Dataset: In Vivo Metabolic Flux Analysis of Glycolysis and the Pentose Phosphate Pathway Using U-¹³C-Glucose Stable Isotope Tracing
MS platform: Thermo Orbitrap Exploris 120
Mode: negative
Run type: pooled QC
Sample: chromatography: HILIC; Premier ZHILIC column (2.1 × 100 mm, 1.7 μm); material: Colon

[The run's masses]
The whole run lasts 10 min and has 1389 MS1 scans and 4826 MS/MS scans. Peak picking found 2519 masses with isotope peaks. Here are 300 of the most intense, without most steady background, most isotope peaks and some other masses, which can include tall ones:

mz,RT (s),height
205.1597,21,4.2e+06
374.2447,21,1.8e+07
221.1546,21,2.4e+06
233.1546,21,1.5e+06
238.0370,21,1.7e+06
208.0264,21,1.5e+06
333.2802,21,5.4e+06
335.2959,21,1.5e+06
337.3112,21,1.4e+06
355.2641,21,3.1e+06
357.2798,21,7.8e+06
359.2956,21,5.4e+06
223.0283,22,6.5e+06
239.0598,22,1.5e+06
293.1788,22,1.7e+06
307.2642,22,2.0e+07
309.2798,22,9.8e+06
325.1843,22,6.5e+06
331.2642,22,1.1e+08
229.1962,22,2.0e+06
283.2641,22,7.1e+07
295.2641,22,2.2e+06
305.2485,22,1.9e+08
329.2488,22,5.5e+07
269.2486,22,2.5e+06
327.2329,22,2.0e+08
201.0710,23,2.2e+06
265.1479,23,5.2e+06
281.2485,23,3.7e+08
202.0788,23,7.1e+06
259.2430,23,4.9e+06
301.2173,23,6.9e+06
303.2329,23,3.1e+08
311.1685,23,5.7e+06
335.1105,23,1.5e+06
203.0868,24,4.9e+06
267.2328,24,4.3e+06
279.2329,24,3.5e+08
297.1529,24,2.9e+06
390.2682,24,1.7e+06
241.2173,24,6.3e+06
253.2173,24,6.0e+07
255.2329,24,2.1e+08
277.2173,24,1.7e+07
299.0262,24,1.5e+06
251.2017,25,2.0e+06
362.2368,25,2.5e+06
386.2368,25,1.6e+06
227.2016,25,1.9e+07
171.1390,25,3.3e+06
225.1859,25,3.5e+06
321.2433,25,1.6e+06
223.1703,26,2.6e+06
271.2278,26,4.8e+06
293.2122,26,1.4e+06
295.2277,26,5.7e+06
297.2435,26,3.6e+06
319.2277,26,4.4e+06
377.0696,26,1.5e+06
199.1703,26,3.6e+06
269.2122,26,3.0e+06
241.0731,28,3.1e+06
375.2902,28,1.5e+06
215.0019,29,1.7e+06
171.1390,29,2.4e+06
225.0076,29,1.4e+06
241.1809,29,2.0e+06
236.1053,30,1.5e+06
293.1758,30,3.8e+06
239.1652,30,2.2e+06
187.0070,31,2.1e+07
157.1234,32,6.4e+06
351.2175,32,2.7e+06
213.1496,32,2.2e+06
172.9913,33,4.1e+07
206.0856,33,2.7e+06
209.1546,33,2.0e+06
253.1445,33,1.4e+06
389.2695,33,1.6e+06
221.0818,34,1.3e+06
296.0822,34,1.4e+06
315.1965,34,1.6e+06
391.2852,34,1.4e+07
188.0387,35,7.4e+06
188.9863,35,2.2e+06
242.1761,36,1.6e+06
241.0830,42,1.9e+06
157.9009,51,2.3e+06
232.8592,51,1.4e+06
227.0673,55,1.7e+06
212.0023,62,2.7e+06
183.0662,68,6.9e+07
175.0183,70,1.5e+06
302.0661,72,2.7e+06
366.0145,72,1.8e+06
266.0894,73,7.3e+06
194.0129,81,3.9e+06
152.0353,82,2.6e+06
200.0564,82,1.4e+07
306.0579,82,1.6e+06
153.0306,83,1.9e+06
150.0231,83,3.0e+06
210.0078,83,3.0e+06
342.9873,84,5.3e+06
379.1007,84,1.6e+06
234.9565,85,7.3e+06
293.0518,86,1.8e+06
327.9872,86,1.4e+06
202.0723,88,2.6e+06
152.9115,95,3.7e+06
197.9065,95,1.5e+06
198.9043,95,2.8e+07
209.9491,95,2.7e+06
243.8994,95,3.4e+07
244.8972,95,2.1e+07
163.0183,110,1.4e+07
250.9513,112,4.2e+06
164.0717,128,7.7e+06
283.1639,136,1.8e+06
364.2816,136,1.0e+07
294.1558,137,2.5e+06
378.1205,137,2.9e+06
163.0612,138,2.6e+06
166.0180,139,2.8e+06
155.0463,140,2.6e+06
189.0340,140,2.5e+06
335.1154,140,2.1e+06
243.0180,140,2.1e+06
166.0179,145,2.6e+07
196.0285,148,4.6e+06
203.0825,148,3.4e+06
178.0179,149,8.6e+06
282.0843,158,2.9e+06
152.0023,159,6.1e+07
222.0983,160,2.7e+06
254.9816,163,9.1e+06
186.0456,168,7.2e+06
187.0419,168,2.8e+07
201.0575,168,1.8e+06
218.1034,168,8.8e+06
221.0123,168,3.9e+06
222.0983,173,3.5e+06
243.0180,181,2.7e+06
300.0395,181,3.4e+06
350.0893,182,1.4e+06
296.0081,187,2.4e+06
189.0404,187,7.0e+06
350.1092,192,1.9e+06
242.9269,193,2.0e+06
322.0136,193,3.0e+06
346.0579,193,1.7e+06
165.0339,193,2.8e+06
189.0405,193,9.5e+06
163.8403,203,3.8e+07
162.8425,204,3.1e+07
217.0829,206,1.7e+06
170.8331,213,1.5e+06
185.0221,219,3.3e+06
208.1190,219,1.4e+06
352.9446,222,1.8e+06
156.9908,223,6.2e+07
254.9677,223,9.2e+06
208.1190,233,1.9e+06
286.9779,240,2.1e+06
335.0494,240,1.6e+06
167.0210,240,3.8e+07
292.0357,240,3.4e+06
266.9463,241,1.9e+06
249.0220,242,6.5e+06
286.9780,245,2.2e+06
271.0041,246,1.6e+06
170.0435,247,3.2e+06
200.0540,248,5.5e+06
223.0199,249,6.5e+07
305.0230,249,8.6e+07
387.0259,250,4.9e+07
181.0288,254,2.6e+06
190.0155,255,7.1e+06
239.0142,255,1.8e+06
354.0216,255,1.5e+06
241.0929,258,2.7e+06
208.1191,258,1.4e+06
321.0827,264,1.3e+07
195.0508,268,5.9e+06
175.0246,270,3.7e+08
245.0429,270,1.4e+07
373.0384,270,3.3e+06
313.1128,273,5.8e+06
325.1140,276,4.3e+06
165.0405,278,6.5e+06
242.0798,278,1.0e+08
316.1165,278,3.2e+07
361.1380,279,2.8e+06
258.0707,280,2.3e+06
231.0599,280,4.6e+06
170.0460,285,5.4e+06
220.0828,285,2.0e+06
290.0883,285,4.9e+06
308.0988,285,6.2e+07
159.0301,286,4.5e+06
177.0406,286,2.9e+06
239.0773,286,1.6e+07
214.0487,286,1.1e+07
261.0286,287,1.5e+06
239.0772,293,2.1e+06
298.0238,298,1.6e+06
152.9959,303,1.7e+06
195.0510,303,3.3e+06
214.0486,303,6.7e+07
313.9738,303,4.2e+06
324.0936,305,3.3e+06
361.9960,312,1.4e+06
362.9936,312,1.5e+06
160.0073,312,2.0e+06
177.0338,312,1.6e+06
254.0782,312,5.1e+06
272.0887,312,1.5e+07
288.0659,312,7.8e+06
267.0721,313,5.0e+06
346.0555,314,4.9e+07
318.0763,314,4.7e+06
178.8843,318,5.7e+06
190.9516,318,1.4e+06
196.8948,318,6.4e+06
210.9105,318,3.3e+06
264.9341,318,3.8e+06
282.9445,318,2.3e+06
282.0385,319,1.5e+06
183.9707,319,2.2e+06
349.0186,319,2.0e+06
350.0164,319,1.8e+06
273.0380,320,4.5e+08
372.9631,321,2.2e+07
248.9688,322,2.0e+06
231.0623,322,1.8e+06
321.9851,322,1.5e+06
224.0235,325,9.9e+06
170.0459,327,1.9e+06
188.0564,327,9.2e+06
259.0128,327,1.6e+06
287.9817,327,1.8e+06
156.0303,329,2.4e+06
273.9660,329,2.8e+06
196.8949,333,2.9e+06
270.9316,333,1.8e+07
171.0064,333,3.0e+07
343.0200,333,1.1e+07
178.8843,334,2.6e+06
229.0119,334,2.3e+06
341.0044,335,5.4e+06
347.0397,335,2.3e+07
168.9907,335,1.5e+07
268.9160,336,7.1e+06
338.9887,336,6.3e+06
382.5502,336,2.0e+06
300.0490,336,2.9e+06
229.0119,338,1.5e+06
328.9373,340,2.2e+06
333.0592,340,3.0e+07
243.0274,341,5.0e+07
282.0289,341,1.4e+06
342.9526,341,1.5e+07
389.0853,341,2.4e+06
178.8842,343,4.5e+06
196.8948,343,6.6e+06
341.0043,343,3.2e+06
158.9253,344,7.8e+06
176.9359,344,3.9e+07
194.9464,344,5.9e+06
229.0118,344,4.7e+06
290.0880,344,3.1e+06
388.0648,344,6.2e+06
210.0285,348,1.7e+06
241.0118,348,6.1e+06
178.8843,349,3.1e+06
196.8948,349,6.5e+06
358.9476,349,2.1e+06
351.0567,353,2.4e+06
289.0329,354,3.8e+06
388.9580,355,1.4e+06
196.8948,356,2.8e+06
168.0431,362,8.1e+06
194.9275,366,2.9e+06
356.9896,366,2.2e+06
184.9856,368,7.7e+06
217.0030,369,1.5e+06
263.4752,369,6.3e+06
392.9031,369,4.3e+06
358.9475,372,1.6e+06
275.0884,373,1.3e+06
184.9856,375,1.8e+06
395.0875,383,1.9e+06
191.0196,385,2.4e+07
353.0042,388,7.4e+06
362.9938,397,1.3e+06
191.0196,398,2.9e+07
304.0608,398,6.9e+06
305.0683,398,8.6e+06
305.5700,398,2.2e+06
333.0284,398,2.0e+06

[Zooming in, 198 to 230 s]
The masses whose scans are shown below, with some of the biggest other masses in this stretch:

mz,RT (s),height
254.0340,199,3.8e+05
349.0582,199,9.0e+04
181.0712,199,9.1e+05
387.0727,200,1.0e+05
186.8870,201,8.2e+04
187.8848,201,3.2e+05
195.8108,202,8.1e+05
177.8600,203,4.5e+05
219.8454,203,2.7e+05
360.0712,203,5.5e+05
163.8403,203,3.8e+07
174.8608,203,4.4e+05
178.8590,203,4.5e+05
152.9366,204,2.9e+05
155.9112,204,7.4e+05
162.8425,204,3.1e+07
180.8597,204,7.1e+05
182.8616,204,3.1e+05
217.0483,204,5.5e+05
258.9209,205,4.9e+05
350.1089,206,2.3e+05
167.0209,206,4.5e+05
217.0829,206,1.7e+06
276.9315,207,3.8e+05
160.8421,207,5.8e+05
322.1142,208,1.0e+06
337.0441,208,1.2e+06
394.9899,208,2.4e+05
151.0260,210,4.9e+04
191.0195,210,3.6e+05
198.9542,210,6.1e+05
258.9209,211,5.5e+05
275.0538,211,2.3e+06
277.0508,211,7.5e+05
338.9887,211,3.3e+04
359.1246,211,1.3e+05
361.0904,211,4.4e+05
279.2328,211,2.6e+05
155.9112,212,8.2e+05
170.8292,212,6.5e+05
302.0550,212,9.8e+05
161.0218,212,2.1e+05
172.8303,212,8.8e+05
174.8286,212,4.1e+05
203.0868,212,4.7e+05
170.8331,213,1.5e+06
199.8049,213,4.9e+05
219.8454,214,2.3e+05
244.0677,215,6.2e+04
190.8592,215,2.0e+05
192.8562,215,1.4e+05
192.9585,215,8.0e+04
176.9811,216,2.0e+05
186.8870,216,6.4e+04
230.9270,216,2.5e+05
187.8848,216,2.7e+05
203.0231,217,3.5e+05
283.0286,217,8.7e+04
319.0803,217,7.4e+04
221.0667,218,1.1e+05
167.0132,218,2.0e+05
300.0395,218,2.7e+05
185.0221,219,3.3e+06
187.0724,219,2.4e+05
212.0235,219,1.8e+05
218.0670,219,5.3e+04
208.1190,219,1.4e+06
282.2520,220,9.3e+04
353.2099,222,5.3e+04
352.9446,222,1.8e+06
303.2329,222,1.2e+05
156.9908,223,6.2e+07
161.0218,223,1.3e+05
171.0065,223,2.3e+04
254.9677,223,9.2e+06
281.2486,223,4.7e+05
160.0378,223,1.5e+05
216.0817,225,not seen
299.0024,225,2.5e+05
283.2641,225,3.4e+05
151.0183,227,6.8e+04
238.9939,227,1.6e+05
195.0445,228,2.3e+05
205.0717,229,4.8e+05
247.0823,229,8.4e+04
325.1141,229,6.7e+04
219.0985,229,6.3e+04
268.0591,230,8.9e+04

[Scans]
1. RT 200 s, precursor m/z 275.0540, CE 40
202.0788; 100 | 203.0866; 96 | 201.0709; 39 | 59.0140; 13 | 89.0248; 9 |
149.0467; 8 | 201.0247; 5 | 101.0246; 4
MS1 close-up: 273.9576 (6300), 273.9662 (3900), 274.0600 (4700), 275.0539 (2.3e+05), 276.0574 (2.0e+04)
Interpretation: Low-mass fragments fit 149.0467 C6H5N4O-, 89.0248 C3H5O3-, 59.0140 C2H3O2-. No confident formula. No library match.

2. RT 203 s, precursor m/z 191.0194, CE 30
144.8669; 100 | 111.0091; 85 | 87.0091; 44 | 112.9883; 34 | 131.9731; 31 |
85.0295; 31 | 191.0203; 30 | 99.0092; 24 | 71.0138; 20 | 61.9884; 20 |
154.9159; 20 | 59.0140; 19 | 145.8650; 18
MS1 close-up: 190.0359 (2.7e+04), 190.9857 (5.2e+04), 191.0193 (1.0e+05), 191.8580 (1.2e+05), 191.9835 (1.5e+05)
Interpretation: Ion formula C6H7O7-; adduct and structure open. Estimated probability 1.00.
Assigned peaks: m/z 59.0140 C2H3O2-; m/z 71.0138 C3H3O2-; m/z 85.0295 C4H5O2-; m/z 87.0091 C3H3O3-; m/z 99.0092 C4H3O3-; m/z 111.0091 C5H3O3-; m/z 112.9883 C4HO4-; m/z 191.0203 C6H7O7- precursor

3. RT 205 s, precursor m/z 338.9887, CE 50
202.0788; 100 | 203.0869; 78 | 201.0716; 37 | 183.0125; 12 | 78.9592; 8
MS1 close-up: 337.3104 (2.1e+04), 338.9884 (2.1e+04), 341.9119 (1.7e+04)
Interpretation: Tentative composition C6H13O12P2-. Much of the strong signal is not assigned to this ion.

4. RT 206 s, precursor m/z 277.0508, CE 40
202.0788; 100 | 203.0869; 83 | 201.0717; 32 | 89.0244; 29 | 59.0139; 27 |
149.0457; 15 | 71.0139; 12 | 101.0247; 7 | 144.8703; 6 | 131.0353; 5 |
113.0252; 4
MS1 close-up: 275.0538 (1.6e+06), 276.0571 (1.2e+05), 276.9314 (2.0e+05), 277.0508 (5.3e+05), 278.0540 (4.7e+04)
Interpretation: Low-mass fragments fit 149.0457 C5H9O5-, 101.0247 C4H5O3-, 89.0244 C3H5O3-, 71.0139 C3H3O2-, 59.0139 C2H3O2-. Commonly read as 89.0244 (lactate), though other structures fit. No confident formula. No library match.

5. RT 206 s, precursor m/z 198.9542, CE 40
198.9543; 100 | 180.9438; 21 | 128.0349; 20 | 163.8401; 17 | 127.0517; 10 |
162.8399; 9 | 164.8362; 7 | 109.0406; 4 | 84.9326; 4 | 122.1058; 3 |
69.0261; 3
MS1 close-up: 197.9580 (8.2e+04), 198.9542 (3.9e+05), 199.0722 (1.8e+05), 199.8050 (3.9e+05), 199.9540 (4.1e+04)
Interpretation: Likely inorganic or metal-containing ion. A better scan would help confirm this. Estimated probability 0.78.

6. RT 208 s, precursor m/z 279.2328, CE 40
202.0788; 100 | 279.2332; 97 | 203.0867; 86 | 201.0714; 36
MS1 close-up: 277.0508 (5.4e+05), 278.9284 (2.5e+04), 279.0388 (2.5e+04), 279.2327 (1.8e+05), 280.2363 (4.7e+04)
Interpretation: Tentative composition C18H31O2-. Much of the strong signal is not assigned to this ion.

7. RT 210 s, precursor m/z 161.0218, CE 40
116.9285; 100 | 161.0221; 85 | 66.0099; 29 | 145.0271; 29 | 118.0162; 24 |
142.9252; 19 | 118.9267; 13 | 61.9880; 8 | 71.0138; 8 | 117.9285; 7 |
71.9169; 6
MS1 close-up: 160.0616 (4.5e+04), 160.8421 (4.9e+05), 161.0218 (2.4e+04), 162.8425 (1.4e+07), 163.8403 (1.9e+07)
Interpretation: Low-mass fragments fit 71.0138 C3H3O2-. No confident formula. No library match. The spectrum may be mixed.

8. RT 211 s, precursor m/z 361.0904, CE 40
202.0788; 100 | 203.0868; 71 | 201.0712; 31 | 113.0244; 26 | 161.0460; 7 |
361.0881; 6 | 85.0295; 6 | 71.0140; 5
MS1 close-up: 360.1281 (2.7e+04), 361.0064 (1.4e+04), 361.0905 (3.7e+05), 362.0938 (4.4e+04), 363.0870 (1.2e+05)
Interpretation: Ranked ion formulas (unconfirmed): C22H17O3S-, score 0.56. Top candidate: [M-H]- of C22H18O3S. Under C22H17O3S-: assigned ions: 113.0244 C5H5O3-, 85.0295 C4H5O2-, 71.0140 C3H3O2-. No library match.

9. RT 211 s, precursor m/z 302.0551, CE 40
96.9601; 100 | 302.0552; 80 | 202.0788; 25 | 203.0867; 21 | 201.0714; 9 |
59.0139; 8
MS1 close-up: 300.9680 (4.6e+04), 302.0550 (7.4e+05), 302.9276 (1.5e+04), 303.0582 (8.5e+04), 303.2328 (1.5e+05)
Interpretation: Low-mass fragments fit 59.0139 C2H3O2-. Ranked ion formulas (unconfirmed): C8H16NO9S-, score 0.35. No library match.

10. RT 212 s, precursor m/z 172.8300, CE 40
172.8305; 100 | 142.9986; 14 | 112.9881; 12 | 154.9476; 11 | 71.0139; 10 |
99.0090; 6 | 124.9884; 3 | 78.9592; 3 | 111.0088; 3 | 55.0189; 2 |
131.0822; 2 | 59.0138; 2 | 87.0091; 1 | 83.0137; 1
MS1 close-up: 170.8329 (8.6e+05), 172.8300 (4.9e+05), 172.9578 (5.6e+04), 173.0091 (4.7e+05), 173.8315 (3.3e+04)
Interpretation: No confident formula. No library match. The spectrum may be mixed.

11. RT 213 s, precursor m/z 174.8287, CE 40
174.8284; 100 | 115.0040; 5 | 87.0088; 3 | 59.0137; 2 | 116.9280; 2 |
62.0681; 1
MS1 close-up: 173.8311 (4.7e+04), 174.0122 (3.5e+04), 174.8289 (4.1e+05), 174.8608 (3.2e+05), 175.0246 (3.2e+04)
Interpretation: No confident formula. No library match.

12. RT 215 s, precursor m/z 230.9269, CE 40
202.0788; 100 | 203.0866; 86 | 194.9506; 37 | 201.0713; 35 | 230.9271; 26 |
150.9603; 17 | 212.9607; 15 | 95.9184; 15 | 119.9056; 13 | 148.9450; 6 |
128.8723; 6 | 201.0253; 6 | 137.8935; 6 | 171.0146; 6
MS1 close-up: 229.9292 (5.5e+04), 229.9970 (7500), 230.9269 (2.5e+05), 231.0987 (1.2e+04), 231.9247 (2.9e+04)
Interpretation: Neutral losses: HCl to 194.9506, HPO3 to 150.9603. No confident formula. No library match.

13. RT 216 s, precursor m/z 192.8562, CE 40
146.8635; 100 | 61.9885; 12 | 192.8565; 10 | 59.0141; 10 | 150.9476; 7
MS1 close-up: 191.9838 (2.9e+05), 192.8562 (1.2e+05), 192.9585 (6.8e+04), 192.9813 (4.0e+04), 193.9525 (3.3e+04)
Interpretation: Likely inorganic or metal-containing ion. Estimated probability 0.80. The spectrum may be mixed.

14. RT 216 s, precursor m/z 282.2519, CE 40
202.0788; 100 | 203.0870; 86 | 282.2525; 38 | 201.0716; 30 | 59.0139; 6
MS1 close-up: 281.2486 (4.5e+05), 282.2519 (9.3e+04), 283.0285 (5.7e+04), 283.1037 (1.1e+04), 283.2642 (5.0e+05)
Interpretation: Ion formula C18H33O2-; adduct and structure open. The selected precursor is its M+1 isotope peak.

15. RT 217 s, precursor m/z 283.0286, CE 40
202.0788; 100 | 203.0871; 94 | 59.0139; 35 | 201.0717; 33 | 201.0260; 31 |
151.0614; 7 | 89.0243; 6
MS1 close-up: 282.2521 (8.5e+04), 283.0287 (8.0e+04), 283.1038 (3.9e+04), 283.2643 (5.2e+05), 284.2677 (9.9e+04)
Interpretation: Low-mass fragments fit 89.0243 C3H5O3-, 59.0139 C2H3O2-. No confident formula. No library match. The spectrum may be mixed.

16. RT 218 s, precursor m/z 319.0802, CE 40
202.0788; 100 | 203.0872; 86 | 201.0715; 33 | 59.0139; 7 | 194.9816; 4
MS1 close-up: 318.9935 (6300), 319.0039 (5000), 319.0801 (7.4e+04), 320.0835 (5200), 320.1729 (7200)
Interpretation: Low-mass fragments fit 59.0139 C2H3O2-. Ranked ion formulas (unconfirmed): C20H15O2S-, score 0.69. Top candidate: [M-H]- of C20H16O2S. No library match.

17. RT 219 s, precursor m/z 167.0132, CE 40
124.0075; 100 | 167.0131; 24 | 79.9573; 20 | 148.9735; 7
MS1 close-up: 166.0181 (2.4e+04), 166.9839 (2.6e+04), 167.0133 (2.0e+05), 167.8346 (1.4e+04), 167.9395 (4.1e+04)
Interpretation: Likely formula C3H8N2O4S ([M-H]-, ion C3H7N2O4S-). Estimated probability 0.88.
Chance of each structure for C3H8N2O4S [M-H]-: 2-(carbamoylamino)ethanesulfonic acid, NC(=O)NCCS(=O)(=O)O 0.48; ethyl N-carbamoylsulfamate, CCOS(=O)(=O)NC(N)=O 0.04; 1-[carbamoyl(sulfino)amino]-2-hydroxyethane, NC(=O)N(CCO)S(=O)O 0.03; not listed 0.45
Assigned peaks: m/z 124.0075 C2H6NO3S-; m/z 167.0131 C3H7N2O4S- precursor

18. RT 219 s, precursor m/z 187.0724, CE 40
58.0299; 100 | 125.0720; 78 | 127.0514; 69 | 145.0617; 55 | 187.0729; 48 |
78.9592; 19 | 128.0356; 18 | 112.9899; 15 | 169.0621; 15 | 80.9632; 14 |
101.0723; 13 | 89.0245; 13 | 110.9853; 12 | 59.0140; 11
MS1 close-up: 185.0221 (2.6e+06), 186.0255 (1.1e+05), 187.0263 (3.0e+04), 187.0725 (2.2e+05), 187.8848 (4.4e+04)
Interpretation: Putatively Aceglutamide (C7H12N2O4, [M-H]-): CC(=O)NC(CCC(N)=O)C(=O)O.
Assigned peaks: m/z 58.0299 C2H4NO-; m/z 101.0723 C4H9N2O-; m/z 125.0720 C6H9N2O-; m/z 127.0514 C5H7N2O2-; m/z 128.0356 C5H6NO3-; m/z 145.0617 C5H9N2O3-; m/z 169.0621 C7H9N2O3-; m/z 187.0729 C7H11N2O4- precursor

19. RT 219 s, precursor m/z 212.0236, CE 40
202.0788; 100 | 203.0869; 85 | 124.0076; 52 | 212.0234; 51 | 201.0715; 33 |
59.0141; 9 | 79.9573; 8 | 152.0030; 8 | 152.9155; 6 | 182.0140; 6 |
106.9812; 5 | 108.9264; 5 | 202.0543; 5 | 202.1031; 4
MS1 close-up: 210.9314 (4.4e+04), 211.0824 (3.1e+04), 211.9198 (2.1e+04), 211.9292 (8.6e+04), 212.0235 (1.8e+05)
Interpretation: Tentative composition C5H10NO6S-. Much of the strong signal is not assigned to this ion.

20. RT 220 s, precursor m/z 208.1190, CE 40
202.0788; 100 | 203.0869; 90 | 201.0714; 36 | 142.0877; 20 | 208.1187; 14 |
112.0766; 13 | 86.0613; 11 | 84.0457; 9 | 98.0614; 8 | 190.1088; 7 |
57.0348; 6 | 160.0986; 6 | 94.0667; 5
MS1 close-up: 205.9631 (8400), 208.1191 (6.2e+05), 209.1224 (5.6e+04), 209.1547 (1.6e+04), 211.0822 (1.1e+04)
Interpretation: Tentative composition C8H18NO5-. Much of the strong signal is not assigned to this ion.

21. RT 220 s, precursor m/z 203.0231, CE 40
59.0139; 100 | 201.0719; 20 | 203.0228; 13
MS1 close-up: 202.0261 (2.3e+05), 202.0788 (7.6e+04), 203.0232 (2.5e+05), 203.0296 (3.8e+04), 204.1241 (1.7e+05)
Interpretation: Tentative composition C4H11O7S-. Another ion of the same compound would help confirm this. Estimated probability 0.80.
Assigned peaks: m/z 59.0139 C2H3O2-; m/z 203.0228 C4H11O7S- precursor

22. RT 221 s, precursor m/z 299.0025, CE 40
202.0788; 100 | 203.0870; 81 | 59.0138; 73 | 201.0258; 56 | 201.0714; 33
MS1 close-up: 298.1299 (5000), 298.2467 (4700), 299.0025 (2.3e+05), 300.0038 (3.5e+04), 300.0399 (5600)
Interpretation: Neutral losses: H3PO4 to 201.0258. Low-mass fragments fit 59.0138 C2H3O2-. No confident formula. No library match.

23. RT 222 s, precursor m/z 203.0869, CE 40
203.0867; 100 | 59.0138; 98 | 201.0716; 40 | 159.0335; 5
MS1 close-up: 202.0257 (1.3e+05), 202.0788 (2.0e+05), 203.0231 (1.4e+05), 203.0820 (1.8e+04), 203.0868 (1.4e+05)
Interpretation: Tentative composition C16H11-. Possibly formed in the source. The spectrum may be mixed.

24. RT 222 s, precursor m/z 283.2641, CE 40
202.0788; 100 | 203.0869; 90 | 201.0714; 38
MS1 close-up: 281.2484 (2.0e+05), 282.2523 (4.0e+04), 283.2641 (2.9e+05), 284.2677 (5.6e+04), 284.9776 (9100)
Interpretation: Ion formula C18H35O2-; adduct and structure open. Much of the strong signal is not assigned to this ion.

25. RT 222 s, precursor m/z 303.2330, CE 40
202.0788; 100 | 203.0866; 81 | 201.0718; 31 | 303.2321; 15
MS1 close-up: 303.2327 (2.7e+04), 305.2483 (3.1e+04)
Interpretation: Tentative composition C20H31O2-. Much of the strong signal is not assigned to this ion.

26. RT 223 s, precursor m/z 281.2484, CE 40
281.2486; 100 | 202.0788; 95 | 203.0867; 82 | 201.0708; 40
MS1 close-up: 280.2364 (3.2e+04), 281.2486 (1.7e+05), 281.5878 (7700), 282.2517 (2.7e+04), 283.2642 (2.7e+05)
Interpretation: Ion formula C18H33O2-; adduct and structure open. Much of the strong signal is not assigned to this ion.

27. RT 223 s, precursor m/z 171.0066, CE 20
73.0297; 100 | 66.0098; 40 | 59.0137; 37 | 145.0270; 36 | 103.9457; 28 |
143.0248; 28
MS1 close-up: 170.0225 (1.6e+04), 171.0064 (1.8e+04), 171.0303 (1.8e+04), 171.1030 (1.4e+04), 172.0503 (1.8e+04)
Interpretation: Ion formula C4H8ClO5-; adduct and structure open. Another ion of the same compound would help confirm this. Estimated probability 0.90.
Assigned peaks: m/z 59.0137 C2H3O2-; m/z 73.0297 C3H5O2-

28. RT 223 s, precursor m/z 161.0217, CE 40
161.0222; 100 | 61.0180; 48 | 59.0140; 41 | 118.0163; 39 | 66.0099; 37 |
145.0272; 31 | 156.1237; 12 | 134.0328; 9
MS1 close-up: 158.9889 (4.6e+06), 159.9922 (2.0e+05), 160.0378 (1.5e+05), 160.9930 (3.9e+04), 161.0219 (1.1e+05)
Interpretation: Neutral losses: HNCO to 118.0163. Low-mass fragments fit 59.0140 C2H3O2-. No confident formula. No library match.

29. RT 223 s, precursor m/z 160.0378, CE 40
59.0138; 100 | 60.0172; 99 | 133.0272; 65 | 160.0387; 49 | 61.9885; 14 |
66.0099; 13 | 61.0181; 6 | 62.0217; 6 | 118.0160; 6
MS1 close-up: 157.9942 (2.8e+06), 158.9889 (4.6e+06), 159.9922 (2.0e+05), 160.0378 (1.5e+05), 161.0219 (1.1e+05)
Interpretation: Ion formula C5H2N7-; adduct and structure open. A better scan would help confirm this. Much of the strong signal is not assigned to this ion. The spectrum may be mixed.

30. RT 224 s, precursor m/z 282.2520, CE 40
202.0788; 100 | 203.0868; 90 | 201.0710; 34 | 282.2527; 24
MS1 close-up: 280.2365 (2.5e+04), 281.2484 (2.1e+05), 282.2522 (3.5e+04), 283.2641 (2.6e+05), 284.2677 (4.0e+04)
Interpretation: Ion formula C18H33O2-; adduct and structure open. The selected precursor is its M+1 isotope peak.

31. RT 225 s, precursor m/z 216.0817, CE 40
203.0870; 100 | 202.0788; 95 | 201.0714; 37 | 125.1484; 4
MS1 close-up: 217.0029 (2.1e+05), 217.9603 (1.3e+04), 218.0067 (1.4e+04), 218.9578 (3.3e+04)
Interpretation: Likely formula C16H11N ([M-H]-, ion C16H10N-).

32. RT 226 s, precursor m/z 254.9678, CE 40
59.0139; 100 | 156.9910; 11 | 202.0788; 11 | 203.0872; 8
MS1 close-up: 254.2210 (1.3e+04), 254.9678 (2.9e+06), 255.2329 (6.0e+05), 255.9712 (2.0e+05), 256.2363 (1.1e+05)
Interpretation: Reads as salt cluster ion (C4H9O8PK-). Estimated probability 0.96.

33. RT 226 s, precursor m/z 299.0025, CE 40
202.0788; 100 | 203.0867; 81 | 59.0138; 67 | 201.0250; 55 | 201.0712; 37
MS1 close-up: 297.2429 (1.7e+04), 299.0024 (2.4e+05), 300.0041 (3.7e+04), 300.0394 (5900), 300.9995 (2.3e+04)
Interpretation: Neutral losses: H3PO4 to 201.0250. Low-mass fragments fit 59.0138 C2H3O2-. No confident formula. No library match.

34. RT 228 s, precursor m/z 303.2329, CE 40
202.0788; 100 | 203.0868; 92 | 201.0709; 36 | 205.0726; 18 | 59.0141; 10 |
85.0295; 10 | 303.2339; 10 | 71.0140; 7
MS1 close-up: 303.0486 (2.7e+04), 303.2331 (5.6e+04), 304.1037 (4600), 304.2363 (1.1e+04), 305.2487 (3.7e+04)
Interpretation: Tentative composition C20H31O2-. Much of the strong signal is not assigned to this ion.

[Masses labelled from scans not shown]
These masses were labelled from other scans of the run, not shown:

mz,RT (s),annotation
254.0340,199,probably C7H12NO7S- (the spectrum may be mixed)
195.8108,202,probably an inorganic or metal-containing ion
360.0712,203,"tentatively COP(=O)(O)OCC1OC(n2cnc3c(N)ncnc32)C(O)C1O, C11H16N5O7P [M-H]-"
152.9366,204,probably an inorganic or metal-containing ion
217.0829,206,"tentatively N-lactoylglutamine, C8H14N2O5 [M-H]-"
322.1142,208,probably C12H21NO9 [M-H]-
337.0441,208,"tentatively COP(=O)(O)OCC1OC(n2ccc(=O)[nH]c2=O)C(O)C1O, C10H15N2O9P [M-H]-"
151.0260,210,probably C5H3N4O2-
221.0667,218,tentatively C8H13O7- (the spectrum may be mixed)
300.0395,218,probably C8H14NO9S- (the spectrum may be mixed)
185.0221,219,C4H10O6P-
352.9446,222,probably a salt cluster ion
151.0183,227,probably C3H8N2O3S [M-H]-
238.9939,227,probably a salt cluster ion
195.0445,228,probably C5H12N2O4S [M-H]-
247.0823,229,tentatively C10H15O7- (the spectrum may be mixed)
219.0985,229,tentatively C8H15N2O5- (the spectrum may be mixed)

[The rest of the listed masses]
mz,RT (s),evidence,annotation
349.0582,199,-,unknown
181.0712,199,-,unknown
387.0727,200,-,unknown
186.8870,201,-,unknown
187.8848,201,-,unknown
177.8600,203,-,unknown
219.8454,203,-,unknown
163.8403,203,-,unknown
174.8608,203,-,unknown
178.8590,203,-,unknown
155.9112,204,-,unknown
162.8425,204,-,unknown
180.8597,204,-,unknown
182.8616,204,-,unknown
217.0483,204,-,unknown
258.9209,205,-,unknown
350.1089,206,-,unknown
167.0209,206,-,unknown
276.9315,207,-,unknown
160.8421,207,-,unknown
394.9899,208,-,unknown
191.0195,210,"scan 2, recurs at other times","C6H7O7- (perhaps background, or a peak's tail)"
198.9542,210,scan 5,probably an inorganic or metal-containing ion
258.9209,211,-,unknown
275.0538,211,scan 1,unknown
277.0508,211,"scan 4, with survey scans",probably an isotope peak of 275.0538
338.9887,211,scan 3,tentatively C6H13O12P2- (the spectrum may be mixed)
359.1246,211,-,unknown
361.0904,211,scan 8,unknown
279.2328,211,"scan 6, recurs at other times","tentatively C18H31O2- (the spectrum may be mixed) (perhaps background, or a peak's tail)"
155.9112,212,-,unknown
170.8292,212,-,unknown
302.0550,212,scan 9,unknown
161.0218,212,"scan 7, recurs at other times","unknown (perhaps background, or a peak's tail)"
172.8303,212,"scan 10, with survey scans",probably an isotope peak of 170.8331
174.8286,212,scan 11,unknown
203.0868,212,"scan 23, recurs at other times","tentatively C16H11- (the spectrum may be mixed) (perhaps background, or a peak's tail)"
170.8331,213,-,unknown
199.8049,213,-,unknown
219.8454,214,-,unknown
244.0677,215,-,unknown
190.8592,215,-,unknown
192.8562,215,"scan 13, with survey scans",probably an isotope peak of 190.8592
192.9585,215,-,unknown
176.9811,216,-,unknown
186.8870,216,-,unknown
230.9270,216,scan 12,unknown
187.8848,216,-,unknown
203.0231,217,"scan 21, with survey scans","probably an isotope peak of 201.0255, and not the ion that its scan alone suggests"
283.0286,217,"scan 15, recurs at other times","unknown (perhaps background, or a peak's tail)"
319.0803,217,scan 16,unknown
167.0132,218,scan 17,probably C3H8N2O4S [M-H]-
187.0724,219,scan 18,"putatively Aceglutamide, C7H12N2O4 [M-H]-"
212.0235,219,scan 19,tentatively C5H10NO6S- (the spectrum may be mixed)
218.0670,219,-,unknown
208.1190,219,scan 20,tentatively C8H18NO5- (the spectrum may be mixed)
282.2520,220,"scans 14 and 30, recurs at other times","perhaps an isotope peak of C18H33O2- (perhaps background, or a peak's tail)"
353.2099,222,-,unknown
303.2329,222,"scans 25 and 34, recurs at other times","tentatively C20H31O2- (the spectrum may be mixed) (perhaps background, or a peak's tail)"
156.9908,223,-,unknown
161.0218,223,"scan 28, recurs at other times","unknown (perhaps background, or a peak's tail)"
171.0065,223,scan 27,probably C4H8ClO5-
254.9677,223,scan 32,probably a salt cluster ion
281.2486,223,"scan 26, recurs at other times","probably C18H33O2- (the spectrum may be mixed) (perhaps background, or a peak's tail)"
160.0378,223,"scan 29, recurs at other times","probably C5H2N7- (the spectrum may be mixed) (perhaps background, or a peak's tail)"
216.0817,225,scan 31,"probably C16H11N [M-H]- (not in the survey scan, so doubtful)"
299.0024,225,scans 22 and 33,unknown
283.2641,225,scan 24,probably C18H35O2- (the spectrum may be mixed)
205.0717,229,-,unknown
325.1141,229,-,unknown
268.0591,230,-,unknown